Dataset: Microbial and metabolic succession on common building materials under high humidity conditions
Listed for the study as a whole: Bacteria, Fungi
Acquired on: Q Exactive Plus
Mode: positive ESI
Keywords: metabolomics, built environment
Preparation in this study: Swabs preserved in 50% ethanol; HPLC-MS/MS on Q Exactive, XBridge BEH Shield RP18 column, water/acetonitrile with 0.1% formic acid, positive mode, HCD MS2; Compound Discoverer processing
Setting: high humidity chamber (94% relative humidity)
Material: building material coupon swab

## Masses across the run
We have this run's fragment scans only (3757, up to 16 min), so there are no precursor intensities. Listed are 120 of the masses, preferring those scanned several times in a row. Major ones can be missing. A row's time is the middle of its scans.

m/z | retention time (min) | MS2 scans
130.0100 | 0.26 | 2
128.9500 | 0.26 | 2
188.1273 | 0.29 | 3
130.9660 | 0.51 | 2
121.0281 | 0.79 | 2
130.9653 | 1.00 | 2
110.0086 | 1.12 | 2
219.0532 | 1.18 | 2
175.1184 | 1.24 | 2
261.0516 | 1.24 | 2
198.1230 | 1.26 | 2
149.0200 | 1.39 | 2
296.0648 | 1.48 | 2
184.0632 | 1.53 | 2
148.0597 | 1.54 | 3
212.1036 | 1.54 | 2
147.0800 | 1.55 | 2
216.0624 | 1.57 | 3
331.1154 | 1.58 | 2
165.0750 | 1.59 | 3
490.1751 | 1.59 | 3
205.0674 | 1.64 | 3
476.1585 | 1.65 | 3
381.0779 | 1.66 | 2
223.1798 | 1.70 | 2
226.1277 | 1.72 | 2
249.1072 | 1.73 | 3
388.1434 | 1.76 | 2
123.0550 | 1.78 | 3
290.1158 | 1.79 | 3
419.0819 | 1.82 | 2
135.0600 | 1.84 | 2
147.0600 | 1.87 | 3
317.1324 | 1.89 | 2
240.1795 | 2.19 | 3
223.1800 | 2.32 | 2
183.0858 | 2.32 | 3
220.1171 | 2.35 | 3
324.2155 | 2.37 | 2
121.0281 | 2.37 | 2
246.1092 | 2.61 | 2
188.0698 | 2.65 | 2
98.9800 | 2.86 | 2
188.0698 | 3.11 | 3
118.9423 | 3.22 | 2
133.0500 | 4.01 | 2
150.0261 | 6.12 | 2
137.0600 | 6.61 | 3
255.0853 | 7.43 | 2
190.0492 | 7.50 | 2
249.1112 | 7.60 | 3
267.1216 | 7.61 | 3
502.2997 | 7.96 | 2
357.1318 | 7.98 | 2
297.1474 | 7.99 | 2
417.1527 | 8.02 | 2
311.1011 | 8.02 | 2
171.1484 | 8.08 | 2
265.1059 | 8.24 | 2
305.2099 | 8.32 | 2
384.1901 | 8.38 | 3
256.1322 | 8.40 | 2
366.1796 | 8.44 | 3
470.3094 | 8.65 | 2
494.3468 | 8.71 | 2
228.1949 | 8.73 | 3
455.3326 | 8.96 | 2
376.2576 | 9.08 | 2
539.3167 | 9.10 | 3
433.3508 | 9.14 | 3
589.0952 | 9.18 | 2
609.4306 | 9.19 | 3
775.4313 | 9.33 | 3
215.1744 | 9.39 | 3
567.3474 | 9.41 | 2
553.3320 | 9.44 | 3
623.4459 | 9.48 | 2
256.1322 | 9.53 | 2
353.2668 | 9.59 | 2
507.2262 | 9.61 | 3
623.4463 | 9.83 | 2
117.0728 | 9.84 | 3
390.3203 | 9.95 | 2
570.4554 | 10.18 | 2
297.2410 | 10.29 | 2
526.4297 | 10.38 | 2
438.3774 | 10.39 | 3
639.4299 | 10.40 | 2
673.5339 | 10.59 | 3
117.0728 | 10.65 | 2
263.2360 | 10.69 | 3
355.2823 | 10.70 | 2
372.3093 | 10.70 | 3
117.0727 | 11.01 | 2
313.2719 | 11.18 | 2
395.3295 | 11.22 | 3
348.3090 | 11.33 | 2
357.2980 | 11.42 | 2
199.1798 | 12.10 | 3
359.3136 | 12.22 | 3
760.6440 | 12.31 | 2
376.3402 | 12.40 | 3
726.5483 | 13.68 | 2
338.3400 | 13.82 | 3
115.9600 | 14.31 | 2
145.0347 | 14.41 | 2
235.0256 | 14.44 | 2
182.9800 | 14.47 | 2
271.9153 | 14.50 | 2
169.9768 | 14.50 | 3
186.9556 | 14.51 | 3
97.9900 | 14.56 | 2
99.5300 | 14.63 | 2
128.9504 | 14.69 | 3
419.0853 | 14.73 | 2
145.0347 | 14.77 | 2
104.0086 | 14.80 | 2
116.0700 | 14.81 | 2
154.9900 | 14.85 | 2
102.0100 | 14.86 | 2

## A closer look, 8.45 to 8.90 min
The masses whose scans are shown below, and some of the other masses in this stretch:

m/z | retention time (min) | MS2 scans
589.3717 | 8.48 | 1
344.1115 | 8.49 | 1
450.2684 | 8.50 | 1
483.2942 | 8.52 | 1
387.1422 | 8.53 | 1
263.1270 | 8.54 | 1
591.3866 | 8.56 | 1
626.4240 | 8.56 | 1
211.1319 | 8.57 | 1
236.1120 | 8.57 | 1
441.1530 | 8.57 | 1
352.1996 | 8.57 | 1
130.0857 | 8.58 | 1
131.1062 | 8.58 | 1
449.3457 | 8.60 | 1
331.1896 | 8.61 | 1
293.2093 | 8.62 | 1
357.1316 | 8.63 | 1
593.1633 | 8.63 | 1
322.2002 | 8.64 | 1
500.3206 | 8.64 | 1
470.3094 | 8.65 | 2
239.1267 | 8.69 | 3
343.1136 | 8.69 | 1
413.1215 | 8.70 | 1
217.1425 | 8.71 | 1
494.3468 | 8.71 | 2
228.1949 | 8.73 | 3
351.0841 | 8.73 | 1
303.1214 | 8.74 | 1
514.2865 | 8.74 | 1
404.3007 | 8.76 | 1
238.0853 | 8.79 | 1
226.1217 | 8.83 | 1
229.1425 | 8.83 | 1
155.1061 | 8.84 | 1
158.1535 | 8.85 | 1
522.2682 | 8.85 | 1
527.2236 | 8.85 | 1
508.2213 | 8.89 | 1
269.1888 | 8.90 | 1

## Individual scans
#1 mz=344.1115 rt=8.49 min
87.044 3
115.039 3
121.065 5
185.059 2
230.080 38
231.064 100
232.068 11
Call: C18H18NO6+; most likely C18H17NO6 as [M+H]+. No structure assigned. (p = 0.93).
Chance of each structure for C18H17NO6 [M+H]+: Pestalamide A, CC(CC(=O)NC(=O)c1coc(Cc2ccccc2)cc1=O)C(=O)O, p=0.52; CC(CC(=O)O)C(=O)NC(=O)c1coc(Cc2ccccc2)cc1=O (in silico), p=0.03; none of these, p=0.45
Peak assignments: 121.065 C8H9O+; 230.080 C13H12NO3+; 231.064 C13H11O4+

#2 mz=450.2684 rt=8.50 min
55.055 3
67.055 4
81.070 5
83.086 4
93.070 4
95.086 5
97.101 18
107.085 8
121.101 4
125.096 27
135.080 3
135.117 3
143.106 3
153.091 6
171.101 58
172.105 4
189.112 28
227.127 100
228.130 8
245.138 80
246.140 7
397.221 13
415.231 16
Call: Best ion formula, uncertain: C21H40NO9+.
Peak assignments: 67.055 C5H7+; 81.070 C6H9+; 93.070 C7H9+; 95.086 C7H11+; 97.101 C7H13+; 107.085 C8H11+; 125.096 C8H13O+; 153.091 C9H13O2+; 171.101 C9H15O3+; 189.112 C9H17O4+; 227.127 C12H19O4+; 245.138 C12H21O5+; 397.221 C21H33O7+ (2 H2O + NH3 lost); 415.231 C21H35O8+ (H2O + NH3 lost)

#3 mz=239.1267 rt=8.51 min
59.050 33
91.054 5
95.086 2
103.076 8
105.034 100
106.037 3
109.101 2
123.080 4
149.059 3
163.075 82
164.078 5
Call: C13H19O4+; most likely C13H18O4 as [M+H]+. No structure assigned. (p = 0.99).
Chance of each structure for C13H18O4 [M+H]+: 2-[2-(2-methoxyethoxy)ethoxy]-1-phenylethanone, COCCOCCOCC(=O)c1ccccc1, p=0.14; 1-(2-hydroxypropoxy)propan-2-yl benzoate, CC(O)COCC(C)OC(=O)c1ccccc1, p=0.09; none of these, p=0.77
Peak assignments: 59.050 C3H7O+; 91.054 C7H7+; 103.076 C5H11O2+; 105.034 C7H5O+; 123.080 C8H11O+; 163.075 C10H11O2+ (C3H8O2 lost)

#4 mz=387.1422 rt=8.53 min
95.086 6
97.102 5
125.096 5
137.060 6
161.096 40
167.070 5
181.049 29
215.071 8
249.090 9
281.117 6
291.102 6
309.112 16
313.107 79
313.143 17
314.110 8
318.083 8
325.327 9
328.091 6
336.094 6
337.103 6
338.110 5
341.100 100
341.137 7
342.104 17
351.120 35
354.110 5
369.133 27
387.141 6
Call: C21H23O7+; most likely C21H22O7 as [M+H]+. No structure assigned. (p = 0.97).
Peak assignments: 95.086 C7H11+; 97.102 C7H13+; 125.096 C8H13O+; 137.060 C8H9O2+; 161.096 C11H13O+; 167.070 C9H11O3+; 181.049 C9H9O4+; 215.071 C13H11O3+; 249.090 C17H13O2+; 281.117 C18H17O3+; 291.102 C19H15O3+; 309.112 C19H17O4+ (C2H6O3 lost); 313.107 C18H17O5+ (C3H6O2 lost); 313.143 C19H21O4+ (C2H2O3 lost); 341.100 C19H17O6+ (C2H6O lost); 341.137 C20H21O5+ (CH2O2 lost); 351.120 C21H19O5+ (2 H2O lost); 369.133 C21H21O6+ (H2O lost); 387.141 precursor

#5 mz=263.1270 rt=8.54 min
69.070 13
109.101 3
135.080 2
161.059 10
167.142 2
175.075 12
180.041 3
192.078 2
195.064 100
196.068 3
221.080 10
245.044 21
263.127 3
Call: Composition C15H19O4+; not identified further. (p = 1.00).
Peak assignments: 69.070 C5H9+; 161.059 C10H9O2+; 175.075 C11H11O2+ (C4H8O2 lost); 195.064 C10H11O4+ (C5H8 lost); 221.080 C12H13O4+ (C3H6 lost); 263.127 precursor

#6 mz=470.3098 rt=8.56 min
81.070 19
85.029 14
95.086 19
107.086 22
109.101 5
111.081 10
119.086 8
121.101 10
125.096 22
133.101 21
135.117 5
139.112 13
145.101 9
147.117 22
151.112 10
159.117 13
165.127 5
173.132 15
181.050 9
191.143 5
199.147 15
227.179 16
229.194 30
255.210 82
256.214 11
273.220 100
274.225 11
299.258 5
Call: C25H44NO7+; most likely C25H40O7 as [M+NH4]+. No structure assigned. (p = 0.96).
Peak assignments: 81.070 C6H9+; 85.029 C4H5O2+; 95.086 C7H11+; 107.086 C8H11+; 109.101 C8H13+; 111.081 C7H11O+; 119.086 C9H11+; 121.101 C9H13+; 125.096 C8H13O+; 133.101 C10H13+; 135.117 C10H15+; 139.112 C9H15O+; 145.101 C11H13+; 147.117 C11H15+; 151.112 C10H15O+; 159.117 C12H15+; 165.127 C11H17O+; 173.132 C13H17+; 181.050 C9H9O4+; 191.143 C13H19O+; 227.179 C17H23+; 229.194 C17H25+; 255.210 C19H27+; 273.220 C19H29O+; 299.258 C18H35O3+

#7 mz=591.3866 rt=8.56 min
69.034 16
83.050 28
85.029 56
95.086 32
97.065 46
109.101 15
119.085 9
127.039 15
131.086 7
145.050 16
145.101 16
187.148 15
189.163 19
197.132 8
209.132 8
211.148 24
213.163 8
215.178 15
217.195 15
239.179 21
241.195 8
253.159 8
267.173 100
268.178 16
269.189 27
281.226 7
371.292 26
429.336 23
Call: Composition C34H55O8+; not identified further. (p = 0.99).
Peak assignments: 69.034 C4H5O+; 83.050 C5H7O+; 85.029 C4H5O2+; 95.086 C7H11+; 97.065 C6H9O+; 109.101 C8H13+; 119.085 C9H11+; 127.039 C6H7O3+; 131.086 C10H11+; 145.050 C6H9O4+; 145.101 C11H13+; 187.148 C14H19+; 189.163 C14H21+; 197.132 C15H17+; 209.132 C16H17+; 211.148 C16H19+; 213.163 C16H21+; 215.178 C16H23+; 217.195 C16H25+; 239.179 C18H23+; 241.195 C18H25+; 253.159 C18H21O+; 267.173 C19H23O+; 269.189 C19H25O+; 281.226 C21H29+; 429.336 C28H45O3+

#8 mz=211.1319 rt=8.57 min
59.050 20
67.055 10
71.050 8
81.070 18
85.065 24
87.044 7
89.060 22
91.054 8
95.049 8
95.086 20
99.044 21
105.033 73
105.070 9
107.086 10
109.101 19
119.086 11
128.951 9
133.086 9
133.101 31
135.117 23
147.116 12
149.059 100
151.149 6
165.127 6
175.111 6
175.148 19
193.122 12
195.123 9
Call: Composition C12H19O3+; not identified further. (p = 1.00).
Peak assignments: 59.050 C3H7O+; 67.055 C5H7+; 71.050 C4H7O+; 81.070 C6H9+; 85.065 C5H9O+; 87.044 C4H7O2+; 91.054 C7H7+; 95.049 C6H7O+; 95.086 C7H11+; 99.044 C5H7O2+; 105.033 C7H5O+; 105.070 C8H9+; 107.086 C8H11+; 109.101 C8H13+; 119.086 C9H11+ (C3H8O3 lost); 133.101 C10H13+ (C2H6O3 lost); 135.117 C10H15+ (C2H4O3 lost); 147.116 C11H15+ (CH2O2 + H2O lost); 149.059 C9H9O2+; 165.127 C11H17O+ (CH2O2 lost); 175.111 C12H15O+ (2 H2O lost); 193.122 C12H17O2+ (H2O lost)

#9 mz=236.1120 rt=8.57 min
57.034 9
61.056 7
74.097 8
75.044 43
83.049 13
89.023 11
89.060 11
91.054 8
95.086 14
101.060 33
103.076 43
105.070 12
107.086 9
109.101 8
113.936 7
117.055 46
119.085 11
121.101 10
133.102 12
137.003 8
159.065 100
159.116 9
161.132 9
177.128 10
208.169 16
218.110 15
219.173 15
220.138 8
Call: C9H18NO6+; most likely C9H14O6 as [M+NH4]+. No structure assigned. (p = 0.93).
Peak assignments: 57.034 C3H5O+; 75.044 C3H7O2+; 83.049 C5H7O+; 89.023 C3H5O3+; 89.060 C4H9O2+; 91.054 C7H7+; 95.086 C7H11+; 101.060 C5H9O2+; 103.076 C5H11O2+; 105.070 C8H9+; 107.086 C8H11+; 109.101 C8H13+; 117.055 C5H9O3+; 159.065 C7H11O4+ (C2H7NO2 lost)

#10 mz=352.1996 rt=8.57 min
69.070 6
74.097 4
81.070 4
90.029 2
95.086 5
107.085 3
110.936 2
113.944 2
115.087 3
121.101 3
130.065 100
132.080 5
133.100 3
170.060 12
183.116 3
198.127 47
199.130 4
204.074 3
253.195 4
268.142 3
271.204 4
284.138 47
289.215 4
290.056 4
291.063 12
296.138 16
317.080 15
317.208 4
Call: Tentative: Deoxybrevianamide E (C21H25N3O2, [M+H]+), C=CC(C)(C)c1[nH]c2ccccc2c1CC1NC(=O)C2CCCN2C1=O, or a close isomer. Alternative with the same formula: Tryprostatin B (CC(C)=CCc1[nH]c2ccccc2c1CC1NC(=O)C2CCCN2C1=O).
Peak assignments: 69.070 C5H9+; 115.087 C5H11N2O+; 130.065 C9H8N+; 132.080 C9H10N+; 170.060 C11H8NO+; 198.127 C14H16N+; 284.138 C16H18N3O2+ (C5H8 lost); 296.138 C17H18N3O2+ (C4H8 lost)

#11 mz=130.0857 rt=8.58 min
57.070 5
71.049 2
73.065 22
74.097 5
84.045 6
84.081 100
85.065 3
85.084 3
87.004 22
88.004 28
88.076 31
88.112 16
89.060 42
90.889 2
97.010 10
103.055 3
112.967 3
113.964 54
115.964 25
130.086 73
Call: Composition C6H12NO2+; not identified further. (p = 1.00).
Peak assignments: 57.070 C4H9+ (C2H3NO2 lost); 73.065 C4H9O+ (C2H3NO lost); 74.097 C4H12N+ (C2O2 lost); 84.045 C4H6NO+ (C2H6O lost); 84.081 C5H10N+ (CH2O2 lost); 88.076 C4H10NO+ (C2H2O lost); 89.060 C4H9O2+ (C2H3N lost); 130.086 precursor

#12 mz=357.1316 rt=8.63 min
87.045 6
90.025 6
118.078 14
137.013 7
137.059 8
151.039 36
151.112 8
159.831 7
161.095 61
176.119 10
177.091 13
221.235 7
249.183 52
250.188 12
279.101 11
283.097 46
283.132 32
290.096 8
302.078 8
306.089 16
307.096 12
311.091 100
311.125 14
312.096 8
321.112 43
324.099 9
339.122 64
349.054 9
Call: Composition C20H21O6+; not identified further. (p = 1.00).
Peak assignments: 87.045 C4H7O2+; 118.078 C9H10+•; 137.059 C8H9O2+; 151.039 C8H7O3+; 151.112 C10H15O+; 161.095 C11H13O+; 176.119 C12H16O+•; 177.091 C11H13O2+; 279.101 C18H15O3+ (C2H6O3 lost); 283.097 C17H15O4+ (C3H6O2 lost); 283.132 C18H19O3+ (C2H2O3 lost); 306.089 C19H14O4+•; 307.096 C19H15O4+; 311.091 C18H15O5+ (C2H6O lost); 321.112 C20H17O4+ (2 H2O lost); 339.122 C20H19O5+ (H2O lost)

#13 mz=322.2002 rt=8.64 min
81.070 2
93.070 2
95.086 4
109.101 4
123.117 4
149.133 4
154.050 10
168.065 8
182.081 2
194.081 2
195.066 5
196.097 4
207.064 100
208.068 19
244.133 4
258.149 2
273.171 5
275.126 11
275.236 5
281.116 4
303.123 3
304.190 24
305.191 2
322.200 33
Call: C18H28NO4+; most likely C18H27NO4 as [M+H]+. No structure assigned. (p = 0.72).
Chance of each structure: CCC1Oc2ccn(OC)c(=O)c2C2C(C)CC(C)C(O)C12C as [M+H]+, p=0.21; CCCCC(C)=CCc1c(O)c2c(c(C)c1OC)COC2=O as [M+NH4]+, p=0.06; none of these, p=0.73
Peak assignments: 109.101 C8H13+; 154.050 C7H8NO3+; 168.065 C8H10NO3+; 195.066 C10H11O4+; 196.097 C10H14NO3+; 207.064 C11H11O4+; 244.133 C15H18NO2+; 304.190 C18H26NO3+ (H2O lost); 322.200 precursor

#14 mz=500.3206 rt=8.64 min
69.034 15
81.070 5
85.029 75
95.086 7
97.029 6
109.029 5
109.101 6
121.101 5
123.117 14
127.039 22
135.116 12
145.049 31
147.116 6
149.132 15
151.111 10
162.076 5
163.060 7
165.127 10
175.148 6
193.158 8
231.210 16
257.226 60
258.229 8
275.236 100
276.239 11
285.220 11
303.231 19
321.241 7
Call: C26H46NO8+; most likely C26H42O8 as [M+NH4]+. No structure assigned. (p = 0.99).
Peak assignments: 69.034 C4H5O+; 81.070 C6H9+; 85.029 C4H5O2+; 95.086 C7H11+; 97.029 C5H5O2+; 109.029 C6H5O2+; 109.101 C8H13+; 121.101 C9H13+; 123.117 C9H15+; 127.039 C6H7O3+; 135.116 C10H15+; 145.049 C6H9O4+; 147.116 C11H15+; 149.132 C11H17+; 151.111 C10H15O+; 162.076 C6H12NO4+; 163.060 C6H11O5+; 165.127 C11H17O+; 175.148 C13H19+; 193.158 C13H21O+; 231.210 C17H27+; 257.226 C19H29+; 275.236 C19H31O+; 303.231 C20H31O2+; 321.241 C20H33O3+

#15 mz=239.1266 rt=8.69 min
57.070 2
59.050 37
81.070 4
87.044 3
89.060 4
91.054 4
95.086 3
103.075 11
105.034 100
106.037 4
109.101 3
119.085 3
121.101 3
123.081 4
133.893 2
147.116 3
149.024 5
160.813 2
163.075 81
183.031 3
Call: C13H19O4+; most likely C13H18O4 as [M+H]+. No structure assigned. (p = 0.98).
Chance of each structure for C13H18O4 [M+H]+: 2-[2-(2-methoxyethoxy)ethoxy]-1-phenylethanone, COCCOCCOCC(=O)c1ccccc1, p=0.14; 1-(2-hydroxypropoxy)propan-2-yl benzoate, CC(O)COCC(C)OC(=O)c1ccccc1, p=0.09; none of these, p=0.77
Peak assignments: 59.050 C3H7O+; 89.060 C4H9O2+; 91.054 C7H7+; 103.075 C5H11O2+; 105.034 C7H5O+; 123.081 C8H11O+; 163.075 C10H11O2+ (C3H8O2 lost)

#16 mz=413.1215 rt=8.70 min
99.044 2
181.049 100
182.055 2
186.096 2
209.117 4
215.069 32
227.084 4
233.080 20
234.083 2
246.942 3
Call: C22H21O8+; most likely C22H20O8 as [M+H]+. No structure assigned. (p = 0.98).
Peak assignments: 181.049 C9H9O4+; 215.069 C13H11O3+; 227.084 C18H11+; 233.080 C13H13O4+

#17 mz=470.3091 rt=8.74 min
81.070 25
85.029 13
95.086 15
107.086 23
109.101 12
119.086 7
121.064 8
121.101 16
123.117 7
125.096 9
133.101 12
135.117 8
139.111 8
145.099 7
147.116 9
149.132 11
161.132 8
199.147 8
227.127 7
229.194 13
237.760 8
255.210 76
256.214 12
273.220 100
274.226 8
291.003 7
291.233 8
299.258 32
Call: C25H44NO7+; most likely C25H40O7 as [M+NH4]+. No structure assigned. (p = 0.98).
Peak assignments: 81.070 C6H9+; 85.029 C4H5O2+; 95.086 C7H11+; 107.086 C8H11+; 109.101 C8H13+; 119.086 C9H11+; 121.064 C8H9O+; 121.101 C9H13+; 123.117 C9H15+; 125.096 C8H13O+; 133.101 C10H13+; 135.117 C10H15+; 139.111 C9H15O+; 147.116 C11H15+; 149.132 C11H17+; 161.132 C12H17+; 199.147 C15H19+; 227.127 C12H19O4+; 229.194 C17H25+; 255.210 C19H27+; 273.220 C19H29O+; 299.258 C18H35O3+

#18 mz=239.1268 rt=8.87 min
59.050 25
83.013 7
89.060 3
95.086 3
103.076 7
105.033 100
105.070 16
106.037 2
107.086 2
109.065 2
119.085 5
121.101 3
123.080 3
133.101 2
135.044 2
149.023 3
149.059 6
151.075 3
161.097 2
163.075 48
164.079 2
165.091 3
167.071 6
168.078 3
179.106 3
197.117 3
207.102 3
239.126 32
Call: C13H19O4+; most likely C13H18O4 as [M+H]+. No structure assigned. (p = 0.95).
Chance of each structure for C13H18O4 [M+H]+: 2-[2-(2-methoxyethoxy)ethoxy]-1-phenylethanone, COCCOCCOCC(=O)c1ccccc1, p=0.14; 1-(2-hydroxypropoxy)propan-2-yl benzoate, CC(O)COCC(C)OC(=O)c1ccccc1, p=0.09; none of these, p=0.77
Peak assignments: 59.050 C3H7O+; 83.013 C4H3O2+; 103.076 C5H11O2+; 105.033 C7H5O+; 105.070 C8H9+; 119.085 C9H11+; 149.059 C9H9O2+ (C4H10O2 lost); 163.075 C10H11O2+ (C3H8O2 lost); 167.071 C9H11O3+ (C4H8O lost); 239.126 precursor

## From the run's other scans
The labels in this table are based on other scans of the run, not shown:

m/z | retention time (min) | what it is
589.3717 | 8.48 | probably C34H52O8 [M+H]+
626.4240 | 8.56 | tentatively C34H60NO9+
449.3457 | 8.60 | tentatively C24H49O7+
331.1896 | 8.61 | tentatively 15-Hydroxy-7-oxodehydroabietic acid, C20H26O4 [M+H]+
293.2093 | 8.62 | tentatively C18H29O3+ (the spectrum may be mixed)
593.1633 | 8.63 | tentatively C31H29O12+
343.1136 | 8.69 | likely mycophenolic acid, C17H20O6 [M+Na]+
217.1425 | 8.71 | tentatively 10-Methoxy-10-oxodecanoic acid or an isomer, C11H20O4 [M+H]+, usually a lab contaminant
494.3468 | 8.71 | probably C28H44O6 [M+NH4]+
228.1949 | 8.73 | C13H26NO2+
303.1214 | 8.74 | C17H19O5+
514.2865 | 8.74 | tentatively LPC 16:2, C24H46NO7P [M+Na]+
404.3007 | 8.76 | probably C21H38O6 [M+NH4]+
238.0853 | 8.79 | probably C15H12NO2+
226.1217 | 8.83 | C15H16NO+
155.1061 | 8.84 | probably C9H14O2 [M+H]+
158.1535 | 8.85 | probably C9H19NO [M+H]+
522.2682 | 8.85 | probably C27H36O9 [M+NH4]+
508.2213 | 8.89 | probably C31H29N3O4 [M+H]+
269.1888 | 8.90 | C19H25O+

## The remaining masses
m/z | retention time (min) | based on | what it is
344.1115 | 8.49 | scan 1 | probably C18H17NO6 [M+H]+
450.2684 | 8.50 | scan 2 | tentatively C21H40NO9+
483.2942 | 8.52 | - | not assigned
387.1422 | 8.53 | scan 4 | probably C21H22O7 [M+H]+
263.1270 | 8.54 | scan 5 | C15H19O4+
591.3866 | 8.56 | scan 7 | C34H55O8+
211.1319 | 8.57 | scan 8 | C12H19O3+
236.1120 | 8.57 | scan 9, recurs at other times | probably C9H14O6 [M+NH4]+ (perhaps background, or a peak's tail)
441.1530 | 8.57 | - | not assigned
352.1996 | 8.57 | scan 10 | tentatively Deoxybrevianamide E or an isomer, C21H25N3O2 [M+H]+
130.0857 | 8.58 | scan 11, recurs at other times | C6H12NO2+ (perhaps background, or a peak's tail)
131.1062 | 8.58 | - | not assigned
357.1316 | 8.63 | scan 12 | C20H21O6+
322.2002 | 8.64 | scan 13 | probably C18H27NO4 [M+H]+
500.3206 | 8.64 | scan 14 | probably C26H42O8 [M+NH4]+
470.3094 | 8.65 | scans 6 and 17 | probably C25H40O7 [M+NH4]+
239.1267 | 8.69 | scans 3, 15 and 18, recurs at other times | probably C13H18O4 [M+H]+ (perhaps background, or a peak's tail)
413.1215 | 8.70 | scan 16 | probably C22H20O8 [M+H]+
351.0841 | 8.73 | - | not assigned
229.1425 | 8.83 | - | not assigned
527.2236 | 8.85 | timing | probably [M+Na]+ of the molecule that gives 522.2682 (C27H36O9)

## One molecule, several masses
- At 8.85 min, 2 masses probably come from one molecule, C27H36O9: 522.2682 [M+NH4]+ and 527.2236 [M+Na]+.